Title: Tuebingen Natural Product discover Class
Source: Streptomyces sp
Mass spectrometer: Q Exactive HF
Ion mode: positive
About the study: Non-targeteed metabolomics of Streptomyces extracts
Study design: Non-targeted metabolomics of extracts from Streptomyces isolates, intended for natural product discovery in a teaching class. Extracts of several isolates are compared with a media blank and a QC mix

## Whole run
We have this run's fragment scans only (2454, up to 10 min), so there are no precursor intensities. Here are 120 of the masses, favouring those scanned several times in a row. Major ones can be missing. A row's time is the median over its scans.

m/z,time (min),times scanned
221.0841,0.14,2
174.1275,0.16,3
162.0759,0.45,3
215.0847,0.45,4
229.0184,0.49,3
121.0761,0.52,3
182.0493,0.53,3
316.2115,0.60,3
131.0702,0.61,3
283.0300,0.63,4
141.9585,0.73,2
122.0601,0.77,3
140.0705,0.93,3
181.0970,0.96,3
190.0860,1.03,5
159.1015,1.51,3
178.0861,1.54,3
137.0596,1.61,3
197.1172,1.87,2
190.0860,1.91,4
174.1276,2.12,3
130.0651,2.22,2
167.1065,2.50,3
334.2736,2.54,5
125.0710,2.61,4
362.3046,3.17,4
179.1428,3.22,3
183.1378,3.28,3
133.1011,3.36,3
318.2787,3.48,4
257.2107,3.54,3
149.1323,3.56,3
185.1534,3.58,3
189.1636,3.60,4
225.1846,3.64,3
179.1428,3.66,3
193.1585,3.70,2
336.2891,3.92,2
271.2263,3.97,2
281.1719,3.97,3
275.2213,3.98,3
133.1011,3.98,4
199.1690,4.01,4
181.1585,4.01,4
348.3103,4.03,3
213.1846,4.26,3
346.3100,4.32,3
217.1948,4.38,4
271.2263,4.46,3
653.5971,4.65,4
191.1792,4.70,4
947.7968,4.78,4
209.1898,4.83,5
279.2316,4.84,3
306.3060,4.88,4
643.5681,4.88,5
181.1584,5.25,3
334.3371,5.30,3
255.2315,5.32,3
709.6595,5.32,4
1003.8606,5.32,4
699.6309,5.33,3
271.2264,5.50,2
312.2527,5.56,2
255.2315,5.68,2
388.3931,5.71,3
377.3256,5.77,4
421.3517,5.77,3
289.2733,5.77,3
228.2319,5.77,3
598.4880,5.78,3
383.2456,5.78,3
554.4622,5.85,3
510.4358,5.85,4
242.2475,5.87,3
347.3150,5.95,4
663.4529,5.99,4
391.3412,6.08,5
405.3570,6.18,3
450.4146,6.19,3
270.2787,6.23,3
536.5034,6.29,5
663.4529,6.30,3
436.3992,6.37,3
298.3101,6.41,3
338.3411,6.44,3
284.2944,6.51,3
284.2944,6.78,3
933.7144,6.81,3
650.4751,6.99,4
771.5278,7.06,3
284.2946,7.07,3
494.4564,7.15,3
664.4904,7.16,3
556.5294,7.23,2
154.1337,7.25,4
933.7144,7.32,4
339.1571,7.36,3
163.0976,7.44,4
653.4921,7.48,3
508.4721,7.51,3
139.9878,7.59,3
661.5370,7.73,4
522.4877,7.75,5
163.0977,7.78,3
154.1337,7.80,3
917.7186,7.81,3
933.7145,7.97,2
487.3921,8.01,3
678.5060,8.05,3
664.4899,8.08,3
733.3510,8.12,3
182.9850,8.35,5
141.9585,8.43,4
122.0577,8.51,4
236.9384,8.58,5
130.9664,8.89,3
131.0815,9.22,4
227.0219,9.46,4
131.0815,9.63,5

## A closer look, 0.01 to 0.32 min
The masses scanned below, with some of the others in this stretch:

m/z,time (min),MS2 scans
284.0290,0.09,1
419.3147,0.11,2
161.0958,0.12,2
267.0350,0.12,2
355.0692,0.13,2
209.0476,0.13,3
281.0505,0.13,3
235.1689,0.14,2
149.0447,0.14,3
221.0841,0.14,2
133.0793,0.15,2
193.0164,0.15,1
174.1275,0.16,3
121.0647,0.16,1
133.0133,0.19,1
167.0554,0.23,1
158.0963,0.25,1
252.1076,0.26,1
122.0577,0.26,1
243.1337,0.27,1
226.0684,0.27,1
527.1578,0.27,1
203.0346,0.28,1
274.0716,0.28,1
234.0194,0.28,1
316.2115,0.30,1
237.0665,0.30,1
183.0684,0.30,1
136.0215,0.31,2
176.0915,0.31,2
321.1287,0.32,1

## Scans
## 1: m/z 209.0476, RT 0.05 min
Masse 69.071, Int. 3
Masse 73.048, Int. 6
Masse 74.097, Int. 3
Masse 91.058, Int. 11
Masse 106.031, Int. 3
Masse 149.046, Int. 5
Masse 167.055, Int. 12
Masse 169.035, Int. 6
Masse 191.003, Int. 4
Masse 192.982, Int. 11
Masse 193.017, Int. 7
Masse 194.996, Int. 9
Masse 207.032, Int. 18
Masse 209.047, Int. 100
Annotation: Likely siloxane background ion. Estimated probability 0.95.

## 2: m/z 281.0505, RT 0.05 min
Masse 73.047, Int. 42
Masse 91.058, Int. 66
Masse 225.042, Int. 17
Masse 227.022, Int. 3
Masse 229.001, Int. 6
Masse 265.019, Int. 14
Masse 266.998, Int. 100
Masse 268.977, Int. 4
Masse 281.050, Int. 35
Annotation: Likely siloxane background ion. Estimated probability 0.95.

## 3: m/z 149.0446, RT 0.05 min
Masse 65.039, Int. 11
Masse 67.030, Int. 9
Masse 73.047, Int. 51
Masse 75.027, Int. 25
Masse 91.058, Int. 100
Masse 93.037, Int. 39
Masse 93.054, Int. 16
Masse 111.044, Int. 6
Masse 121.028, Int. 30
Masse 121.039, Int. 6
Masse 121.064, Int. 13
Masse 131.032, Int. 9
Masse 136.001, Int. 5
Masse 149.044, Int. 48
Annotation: Fragments with one fitting formula: 111.044 C6H7O2+, 93.054 C3H9O3+, 67.030 C3H3N2+. Formula: undetermined. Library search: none.

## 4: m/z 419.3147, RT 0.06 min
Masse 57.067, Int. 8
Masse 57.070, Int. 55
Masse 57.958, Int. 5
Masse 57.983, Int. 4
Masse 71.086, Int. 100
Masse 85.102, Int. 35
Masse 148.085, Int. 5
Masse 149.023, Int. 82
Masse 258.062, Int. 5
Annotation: Likely formula C26H42O4 ([M+H]+, ion C26H43O4+). Estimated probability 0.95.
Peak assignments:
  57.070: C4H9+
  71.086: C5H11+
  85.102: C6H13+
  149.023: C8H5O3+

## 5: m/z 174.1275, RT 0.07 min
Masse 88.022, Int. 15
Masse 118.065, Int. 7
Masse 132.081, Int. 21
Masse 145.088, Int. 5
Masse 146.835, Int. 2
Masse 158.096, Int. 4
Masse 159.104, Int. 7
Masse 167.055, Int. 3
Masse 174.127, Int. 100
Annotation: Likely 2,2,4-Trimethyl-1,2-dihydroquinoline, CC1=CC(C)(C)Nc2ccccc21 (C12H15N, [M+H]+). Estimated probability 0.83.
Possible structures for C12H15N [M+H]+ (probability):
  2,2,4-Trimethyl-1,2-dihydroquinoline, CC1=CC(C)(C)Nc2ccccc21 (83%)
  something else (17%)
Peak assignments:
  118.065: C8H8N+ (loss of C4H8)
  132.081: C9H10N+ (loss of C3H6)
  145.088: C10H11N+•
  158.096: C11H12N+ (loss of CH4)
  159.104: C11H13N+•
  174.127: C12H16N+ (precursor)

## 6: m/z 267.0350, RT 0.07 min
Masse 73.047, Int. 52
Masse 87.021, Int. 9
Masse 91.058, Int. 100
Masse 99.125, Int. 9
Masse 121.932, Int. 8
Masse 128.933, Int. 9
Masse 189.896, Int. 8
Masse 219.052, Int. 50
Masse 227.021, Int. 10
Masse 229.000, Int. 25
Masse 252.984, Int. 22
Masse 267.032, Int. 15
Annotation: Likely metal adduct ion. A better scan would help confirm this. Estimated probability 0.95.

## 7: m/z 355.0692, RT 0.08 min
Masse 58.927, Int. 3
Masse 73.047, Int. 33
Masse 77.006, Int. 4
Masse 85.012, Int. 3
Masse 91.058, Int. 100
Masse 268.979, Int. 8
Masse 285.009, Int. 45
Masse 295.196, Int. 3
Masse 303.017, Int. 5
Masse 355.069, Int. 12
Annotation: Likely siloxane background ion. Estimated probability 0.95.

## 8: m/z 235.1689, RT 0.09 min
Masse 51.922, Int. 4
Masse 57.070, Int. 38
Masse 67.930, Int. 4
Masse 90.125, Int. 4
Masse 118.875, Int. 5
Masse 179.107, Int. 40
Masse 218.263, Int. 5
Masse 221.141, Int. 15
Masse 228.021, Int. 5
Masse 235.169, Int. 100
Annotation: Tentatively 3,5-Ditert-butyl-4-hydroxybenzaldehyde, CC(C)(C)c1cc(C=O)cc(C(C)(C)C)c1O or a related isomer (C15H22O2, [M+H]+). Estimated probability 0.66.
Possible structures for C15H22O2 [M+H]+ (probability):
  3,5-Ditert-butyl-4-hydroxybenzaldehyde, CC(C)(C)c1cc(C=O)cc(C(C)(C)C)c1O (49%)
  3,5-Di-tert-butylsalicylaldehyde, CC(C)(C)c1cc(C=O)c(O)c(C(C)(C)C)c1 (7%)
  something else (44%)
Peak assignments:
  57.070: C4H9+ (loss of C11H14O2)
  179.107: C11H15O2+ (loss of C4H8)
  235.169: C15H23O2+ (precursor)

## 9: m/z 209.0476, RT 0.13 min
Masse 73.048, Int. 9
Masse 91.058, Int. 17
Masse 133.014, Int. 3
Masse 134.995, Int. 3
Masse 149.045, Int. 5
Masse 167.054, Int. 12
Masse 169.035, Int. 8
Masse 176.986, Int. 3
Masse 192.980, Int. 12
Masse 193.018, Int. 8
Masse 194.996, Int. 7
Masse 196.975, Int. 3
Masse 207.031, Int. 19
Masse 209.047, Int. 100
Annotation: Likely siloxane background ion. Estimated probability 0.95.

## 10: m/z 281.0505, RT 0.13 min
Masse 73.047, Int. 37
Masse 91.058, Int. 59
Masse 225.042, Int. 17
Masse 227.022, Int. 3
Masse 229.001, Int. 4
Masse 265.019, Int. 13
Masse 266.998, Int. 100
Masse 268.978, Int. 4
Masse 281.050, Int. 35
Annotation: Likely siloxane background ion. Estimated probability 0.95.

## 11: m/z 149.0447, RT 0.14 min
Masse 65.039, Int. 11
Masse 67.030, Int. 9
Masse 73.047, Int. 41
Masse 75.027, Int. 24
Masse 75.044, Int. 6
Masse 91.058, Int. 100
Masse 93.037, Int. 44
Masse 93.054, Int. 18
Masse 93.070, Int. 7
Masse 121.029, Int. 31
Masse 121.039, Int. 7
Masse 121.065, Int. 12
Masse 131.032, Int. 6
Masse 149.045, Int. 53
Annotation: Fragments with one fitting formula: 93.054 C3H9O3+, 75.044 C3H7O2+, 67.030 C3H3N2+. Formula: undetermined. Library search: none.

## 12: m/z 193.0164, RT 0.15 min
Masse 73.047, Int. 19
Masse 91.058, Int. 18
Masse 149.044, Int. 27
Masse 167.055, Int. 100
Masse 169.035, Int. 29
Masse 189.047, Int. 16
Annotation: Likely siloxane background ion. Estimated probability 0.95.

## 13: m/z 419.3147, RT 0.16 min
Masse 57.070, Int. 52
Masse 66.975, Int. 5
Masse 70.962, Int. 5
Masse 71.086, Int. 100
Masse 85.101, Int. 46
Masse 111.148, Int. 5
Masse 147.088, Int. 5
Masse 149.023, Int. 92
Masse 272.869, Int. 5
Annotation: Likely formula C26H42O4 ([M+H]+, ion C26H43O4+). Estimated probability 0.97. Likely class: Benzene and substituted derivatives.
Peak assignments:
  57.070: C4H9+
  71.086: C5H11+
  85.101: C6H13+
  149.023: C8H5O3+

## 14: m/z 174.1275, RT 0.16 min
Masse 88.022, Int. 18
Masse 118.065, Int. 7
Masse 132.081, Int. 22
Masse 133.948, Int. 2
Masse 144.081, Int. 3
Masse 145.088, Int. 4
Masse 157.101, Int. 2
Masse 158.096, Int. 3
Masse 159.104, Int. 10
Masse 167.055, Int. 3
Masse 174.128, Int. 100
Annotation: Likely 2,2,4-Trimethyl-1,2-dihydroquinoline, CC1=CC(C)(C)Nc2ccccc21 (C12H15N, [M+H]+). Estimated probability 0.83.
Possible structures for C12H15N [M+H]+ (probability):
  2,2,4-Trimethyl-1,2-dihydroquinoline, CC1=CC(C)(C)Nc2ccccc21 (83%)
  something else (17%)
Peak assignments:
  118.065: C8H8N+ (loss of C4H8)
  132.081: C9H10N+ (loss of C3H6)
  144.081: C10H10N+ (loss of C2H6)
  145.088: C10H11N+•
  157.101: C12H13+ (loss of NH3)
  158.096: C11H12N+ (loss of CH4)
  159.104: C11H13N+•
  174.128: C12H16N+ (precursor)

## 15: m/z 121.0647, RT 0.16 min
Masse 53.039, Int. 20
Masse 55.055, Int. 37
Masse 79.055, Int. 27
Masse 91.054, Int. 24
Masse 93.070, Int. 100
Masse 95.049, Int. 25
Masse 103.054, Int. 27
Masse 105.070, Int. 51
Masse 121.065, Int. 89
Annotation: Composition C8H9O+; not identified further. Estimated probability 1.00. Likely class: Benzene and substituted derivatives.
Peak assignments:
  53.039: C4H5+ (loss of C4H4O)
  55.055: C4H7+ (loss of C4H2O)
  79.055: C6H7+ (loss of C2H2O)
  91.054: C7H7+ (loss of CH2O)
  93.070: C7H9+ (loss of CO)
  95.049: C6H7O+ (loss of C2H2)
  103.054: C8H7+ (loss of H2O)
  121.065: C8H9O+ (precursor)

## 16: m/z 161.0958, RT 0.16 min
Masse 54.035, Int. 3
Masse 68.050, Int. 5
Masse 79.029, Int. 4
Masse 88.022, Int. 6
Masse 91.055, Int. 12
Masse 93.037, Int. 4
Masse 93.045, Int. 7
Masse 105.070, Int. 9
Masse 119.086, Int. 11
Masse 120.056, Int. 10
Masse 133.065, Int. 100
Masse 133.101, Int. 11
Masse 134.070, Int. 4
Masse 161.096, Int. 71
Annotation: Composition C11H13O+; not identified further. Estimated probability 1.00.
Possible structures for C11H14O2 [M+H-H2O]+ (probability):
  3-(4-ethylphenyl)propanoic Acid, CCc1ccc(CCC(=O)O)cc1 (12%)
  Ethyl 3-phenylpropionate, CCOC(=O)CCc1ccccc1 (6%)
  something else (82%)
Peak assignments:
  91.055: C7H7+ (loss of C4H6O)
  105.070: C8H9+ (loss of C3H4O)
  119.086: C9H11+ (loss of C2H2O)
  133.065: C9H9O+ (loss of C2H4)
  133.101: C10H13+ (loss of CO)
  161.096: C11H13O+ (precursor)

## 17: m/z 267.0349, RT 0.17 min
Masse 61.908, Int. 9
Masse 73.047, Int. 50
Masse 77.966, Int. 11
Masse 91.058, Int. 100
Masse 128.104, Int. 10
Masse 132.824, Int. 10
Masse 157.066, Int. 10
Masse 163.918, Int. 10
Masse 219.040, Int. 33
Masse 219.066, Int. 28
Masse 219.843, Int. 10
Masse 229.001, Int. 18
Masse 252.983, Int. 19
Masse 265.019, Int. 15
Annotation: Likely metal adduct ion. Estimated probability 0.97.

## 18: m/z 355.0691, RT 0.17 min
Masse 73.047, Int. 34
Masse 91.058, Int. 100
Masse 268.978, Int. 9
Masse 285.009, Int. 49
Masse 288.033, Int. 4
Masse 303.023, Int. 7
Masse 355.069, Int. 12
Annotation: Likely siloxane background ion. Estimated probability 0.95.

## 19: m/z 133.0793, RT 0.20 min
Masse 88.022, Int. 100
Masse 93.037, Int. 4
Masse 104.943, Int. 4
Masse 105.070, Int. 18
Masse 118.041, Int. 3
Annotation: Likely formula C5H12N2S ([M+H]+, ion C5H13N2S+). Estimated probability 0.97.
Possible structures for C5H12N2S [M+H]+ (probability):
  Tetramethylthiourea, CN(C)C(=S)N(C)C (14%)
  N,N'-Diethylthiourea, CCNC(=S)NCC (7%)
  something else (79%)
Peak assignments:
  88.022: C3H6NS+ (loss of C2H7N)

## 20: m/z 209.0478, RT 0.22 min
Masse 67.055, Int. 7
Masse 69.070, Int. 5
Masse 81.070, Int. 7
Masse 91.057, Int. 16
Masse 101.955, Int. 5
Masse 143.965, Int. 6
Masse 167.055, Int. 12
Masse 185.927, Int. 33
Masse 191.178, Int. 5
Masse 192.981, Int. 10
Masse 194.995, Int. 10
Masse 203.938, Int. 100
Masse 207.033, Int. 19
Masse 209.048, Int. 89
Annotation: Likely inorganic or metal-containing ion. Estimated probability 0.80.

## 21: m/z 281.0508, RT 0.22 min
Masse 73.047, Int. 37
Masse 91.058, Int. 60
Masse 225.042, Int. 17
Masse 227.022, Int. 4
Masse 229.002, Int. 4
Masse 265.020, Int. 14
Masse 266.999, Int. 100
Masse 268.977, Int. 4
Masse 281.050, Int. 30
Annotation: Likely siloxane background ion. Estimated probability 0.95.

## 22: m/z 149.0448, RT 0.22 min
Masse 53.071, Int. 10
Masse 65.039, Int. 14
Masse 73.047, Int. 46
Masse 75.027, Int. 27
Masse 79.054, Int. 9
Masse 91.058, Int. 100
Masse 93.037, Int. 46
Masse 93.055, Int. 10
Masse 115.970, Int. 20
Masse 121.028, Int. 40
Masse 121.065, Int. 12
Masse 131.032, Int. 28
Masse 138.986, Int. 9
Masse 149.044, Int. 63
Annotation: Fragments with one fitting formula: 93.055 C3H9O3+, 79.054 C6H7+. Formula: undetermined. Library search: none.

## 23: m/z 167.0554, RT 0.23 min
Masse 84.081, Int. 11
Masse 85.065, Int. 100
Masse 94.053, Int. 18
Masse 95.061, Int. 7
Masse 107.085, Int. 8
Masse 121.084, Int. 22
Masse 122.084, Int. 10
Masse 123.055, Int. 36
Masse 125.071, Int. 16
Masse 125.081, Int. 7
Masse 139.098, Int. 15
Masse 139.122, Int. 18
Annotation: Fragments with one fitting formula: 123.055 C6H7N2O+, 95.061 C5H7N2+. Formula: undetermined. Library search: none.

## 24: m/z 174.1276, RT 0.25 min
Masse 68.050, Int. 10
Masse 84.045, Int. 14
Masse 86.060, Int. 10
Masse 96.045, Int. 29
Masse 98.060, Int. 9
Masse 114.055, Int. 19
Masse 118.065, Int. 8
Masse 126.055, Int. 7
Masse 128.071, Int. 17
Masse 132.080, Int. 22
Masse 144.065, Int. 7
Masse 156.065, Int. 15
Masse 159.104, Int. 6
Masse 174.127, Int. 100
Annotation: Ion formula probably C12H16N+.

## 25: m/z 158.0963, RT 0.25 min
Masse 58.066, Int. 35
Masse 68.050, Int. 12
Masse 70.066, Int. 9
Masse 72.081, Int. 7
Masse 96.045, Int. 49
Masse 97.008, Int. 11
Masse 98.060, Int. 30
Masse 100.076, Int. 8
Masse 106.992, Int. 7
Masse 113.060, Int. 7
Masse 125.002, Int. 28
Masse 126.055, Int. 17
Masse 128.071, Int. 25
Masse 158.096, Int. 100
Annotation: Fragments with one fitting formula: 70.066 C4H8N+, 68.050 C4H6N+, 58.066 C3H8N+. Formula: undetermined. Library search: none.

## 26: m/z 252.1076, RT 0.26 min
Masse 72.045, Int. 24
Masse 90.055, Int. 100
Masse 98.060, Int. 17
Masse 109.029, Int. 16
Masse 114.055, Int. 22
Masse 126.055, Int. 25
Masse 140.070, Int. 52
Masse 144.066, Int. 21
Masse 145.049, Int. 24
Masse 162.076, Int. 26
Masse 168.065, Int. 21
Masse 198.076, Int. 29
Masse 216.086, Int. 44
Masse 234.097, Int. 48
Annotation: [M+H]+ of C9H17NO7; best candidate, uncertain: CC(NC(C=O)C(O)C(O)C(O)CO)C(=O)O. Estimated probability 0.54.
Possible structures for C9H17NO7 [M+H]+ (probability):
  CC(NC(C=O)C(O)C(O)C(O)CO)C(=O)O (54%)
  CC(OC(C(N)C=O)C(O)C(O)CO)C(=O)O (12%)
  Muramic acid, CC(OC1C(N)C(O)OC(CO)C1O)C(=O)O (3%)
  something else (31%)
Peak assignments:
  72.045: C3H6NO+ (loss of C6H12O6)
  90.055: C3H8NO2+ (loss of C6H10O5)
  98.060: C5H8NO+ (loss of C4H10O6)
  109.029: C6H5O2+
  114.055: C5H8NO2+ (loss of C4H10O5)
  126.055: C6H8NO2+
  140.070: C7H10NO2+
  144.066: C6H10NO3+ (loss of C3H8O4)
  145.049: C6H9O4+ (loss of C3H9NO3)
  162.076: C6H12NO4+ (loss of C3H6O3)
  168.065: C8H10NO3+
  198.076: C9H12NO4+ (loss of 3 H2O)
  216.086: C9H14NO5+ (loss of 2 H2O)
  234.097: C9H16NO6+ (loss of H2O)

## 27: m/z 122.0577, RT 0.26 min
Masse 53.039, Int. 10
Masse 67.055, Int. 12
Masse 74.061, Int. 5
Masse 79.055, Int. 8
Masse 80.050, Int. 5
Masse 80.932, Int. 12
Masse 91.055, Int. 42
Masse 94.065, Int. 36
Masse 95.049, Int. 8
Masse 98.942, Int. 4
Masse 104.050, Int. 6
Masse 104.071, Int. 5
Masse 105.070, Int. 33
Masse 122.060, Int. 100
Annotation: Likely formula C7H7NO ([M+H]+, ion C7H8NO+).

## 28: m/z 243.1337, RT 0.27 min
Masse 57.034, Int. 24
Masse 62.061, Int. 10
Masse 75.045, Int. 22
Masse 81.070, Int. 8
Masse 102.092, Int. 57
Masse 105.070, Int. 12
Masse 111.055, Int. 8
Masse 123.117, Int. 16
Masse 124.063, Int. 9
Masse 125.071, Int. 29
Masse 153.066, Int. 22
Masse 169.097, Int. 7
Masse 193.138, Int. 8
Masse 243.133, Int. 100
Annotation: Likely formula C11H18N2O4 ([M+H]+, ion C11H19N2O4+). Estimated probability 0.76.
Peak assignments:
  57.034: C3H5O+ (loss of C8H14N2O3)
  62.061: C2H8NO+ (loss of C9H11NO3)
  75.045: C3H7O2+ (loss of C8H12N2O2)
  81.070: C6H9+ (loss of C5H10N2O4)
  102.092: C5H12NO+ (loss of C6H7NO3)
  105.070: C8H9+ (loss of C3H10N2O4)
  111.055: C5H7N2O+ (loss of C6H12O3)
  123.117: C9H15+ (loss of C2H4N2O4)
  124.063: C6H8N2O+•
  125.071: C6H9N2O+ (loss of C5H10O3)
  153.066: C7H9N2O2+ (loss of C4H10O2)
  169.097: C8H13N2O2+ (loss of C3H6O2)
  243.133: C11H19N2O4+ (precursor)

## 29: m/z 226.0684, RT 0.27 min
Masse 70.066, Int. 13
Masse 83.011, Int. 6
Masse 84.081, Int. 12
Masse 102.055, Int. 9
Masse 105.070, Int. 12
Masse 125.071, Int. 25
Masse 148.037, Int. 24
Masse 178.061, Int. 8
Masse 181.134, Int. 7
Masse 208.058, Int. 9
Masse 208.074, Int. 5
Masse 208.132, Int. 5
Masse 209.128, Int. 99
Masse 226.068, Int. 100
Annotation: Fragments with one fitting formula: 102.055 C4H8NO2+, 84.081 C5H10N+, 70.066 C4H8N+. Formula: undetermined. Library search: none.

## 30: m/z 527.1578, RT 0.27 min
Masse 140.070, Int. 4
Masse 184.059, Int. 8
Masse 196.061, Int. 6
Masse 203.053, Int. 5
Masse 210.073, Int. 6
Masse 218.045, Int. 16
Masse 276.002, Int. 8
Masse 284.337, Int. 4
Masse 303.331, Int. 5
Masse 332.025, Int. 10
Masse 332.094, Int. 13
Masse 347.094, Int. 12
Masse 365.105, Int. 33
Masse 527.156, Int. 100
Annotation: Losses from the precursor: C6H10O5 to 365.105, C12H20O10 to 203.053. Formula: undetermined. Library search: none.

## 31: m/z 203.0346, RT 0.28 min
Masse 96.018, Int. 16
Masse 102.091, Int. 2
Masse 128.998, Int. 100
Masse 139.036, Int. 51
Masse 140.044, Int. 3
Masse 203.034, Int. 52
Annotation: Likely formula C6H12O4S ([M+Na]+, ion C6H12NaO4S+). Another ion of the same compound would help confirm this. Estimated probability 0.72.
Peak assignments:
  128.998: C3H6NaO2S+ (loss of C3H6O2)
  139.036: C5H8NaO3+ (loss of CH4OS)
  203.034: C6H12NaO4S+ (precursor)

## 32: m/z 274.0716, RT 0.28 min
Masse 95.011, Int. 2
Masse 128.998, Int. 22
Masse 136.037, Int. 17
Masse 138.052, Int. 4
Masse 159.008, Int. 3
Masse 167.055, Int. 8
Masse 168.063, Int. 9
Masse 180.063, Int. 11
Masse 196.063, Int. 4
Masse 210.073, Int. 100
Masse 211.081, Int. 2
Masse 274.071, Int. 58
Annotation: Ion formula probably C9H17NNaO5S+. Estimated probability 0.51.
Peak assignments:
  128.998: C3H6NaO2S+ (loss of C6H11NO3)
  136.037: C5H7NNaO2+ (loss of C4H10O3S)
  168.063: C6H11NNaO3+ (loss of C3H6O2S)
  180.063: C7H11NNaO3+ (loss of C2H6O2S)
  210.073: C8H13NNaO4+ (loss of CH4OS)
  274.071: C9H17NNaO5S+ (precursor)

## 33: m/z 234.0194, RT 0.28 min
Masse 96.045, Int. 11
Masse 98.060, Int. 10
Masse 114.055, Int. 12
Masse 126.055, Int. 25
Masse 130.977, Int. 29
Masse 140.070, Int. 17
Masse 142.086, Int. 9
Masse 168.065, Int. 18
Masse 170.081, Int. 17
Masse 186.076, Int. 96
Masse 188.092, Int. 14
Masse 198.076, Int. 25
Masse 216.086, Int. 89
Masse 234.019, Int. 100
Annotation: Fragments with one fitting formula: 114.055 C5H8NO2+, 98.060 C5H8NO+, 96.045 C5H6NO+. Formula: undetermined. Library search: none.

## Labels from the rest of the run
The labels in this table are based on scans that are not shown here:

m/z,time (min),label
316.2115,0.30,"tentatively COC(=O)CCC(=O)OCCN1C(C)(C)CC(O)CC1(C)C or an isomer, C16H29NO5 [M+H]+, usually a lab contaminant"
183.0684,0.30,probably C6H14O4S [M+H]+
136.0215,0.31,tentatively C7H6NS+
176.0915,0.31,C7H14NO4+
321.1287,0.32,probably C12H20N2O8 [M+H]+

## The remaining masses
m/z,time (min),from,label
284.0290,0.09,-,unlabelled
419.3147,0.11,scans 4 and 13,probably C26H42O4 [M+H]+
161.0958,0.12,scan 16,C11H13O+
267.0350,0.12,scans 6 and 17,probably a metal adduct ion
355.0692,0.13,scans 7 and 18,probably a siloxane background ion
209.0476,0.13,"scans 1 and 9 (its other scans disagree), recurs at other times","probably a siloxane background ion (perhaps background, or a peak's tail)"
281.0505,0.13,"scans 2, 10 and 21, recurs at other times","probably a siloxane background ion (perhaps background, or a peak's tail)"
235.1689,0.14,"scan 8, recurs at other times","tentatively 3,5-Ditert-butyl-4-hydroxybenzaldehyde or an isomer, C15H22O2 [M+H]+, usually a lab contaminant (perhaps background, or a peak's tail)"
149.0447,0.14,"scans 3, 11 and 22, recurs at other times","unlabelled (perhaps background, or a peak's tail)"
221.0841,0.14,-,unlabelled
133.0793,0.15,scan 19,probably C5H12N2S [M+H]+
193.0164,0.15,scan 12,probably a siloxane background ion
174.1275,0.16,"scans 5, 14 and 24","likely 2,2,4-Trimethyl-1,2-dihydroquinoline, C12H15N [M+H]+, usually a lab contaminant"
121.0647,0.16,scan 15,C8H9O+
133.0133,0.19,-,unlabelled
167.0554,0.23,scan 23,unlabelled
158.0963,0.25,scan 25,unlabelled
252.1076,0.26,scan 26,"tentatively CC(NC(C=O)C(O)C(O)C(O)CO)C(=O)O, C9H17NO7 [M+H]+"
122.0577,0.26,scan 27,probably C7H7NO [M+H]+
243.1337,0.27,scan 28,probably C11H18N2O4 [M+H]+
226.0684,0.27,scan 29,unlabelled
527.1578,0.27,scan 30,unlabelled
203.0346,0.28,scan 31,probably C6H12O4S [M+Na]+
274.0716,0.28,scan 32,tentatively C9H17NNaO5S+
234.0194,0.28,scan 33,unlabelled
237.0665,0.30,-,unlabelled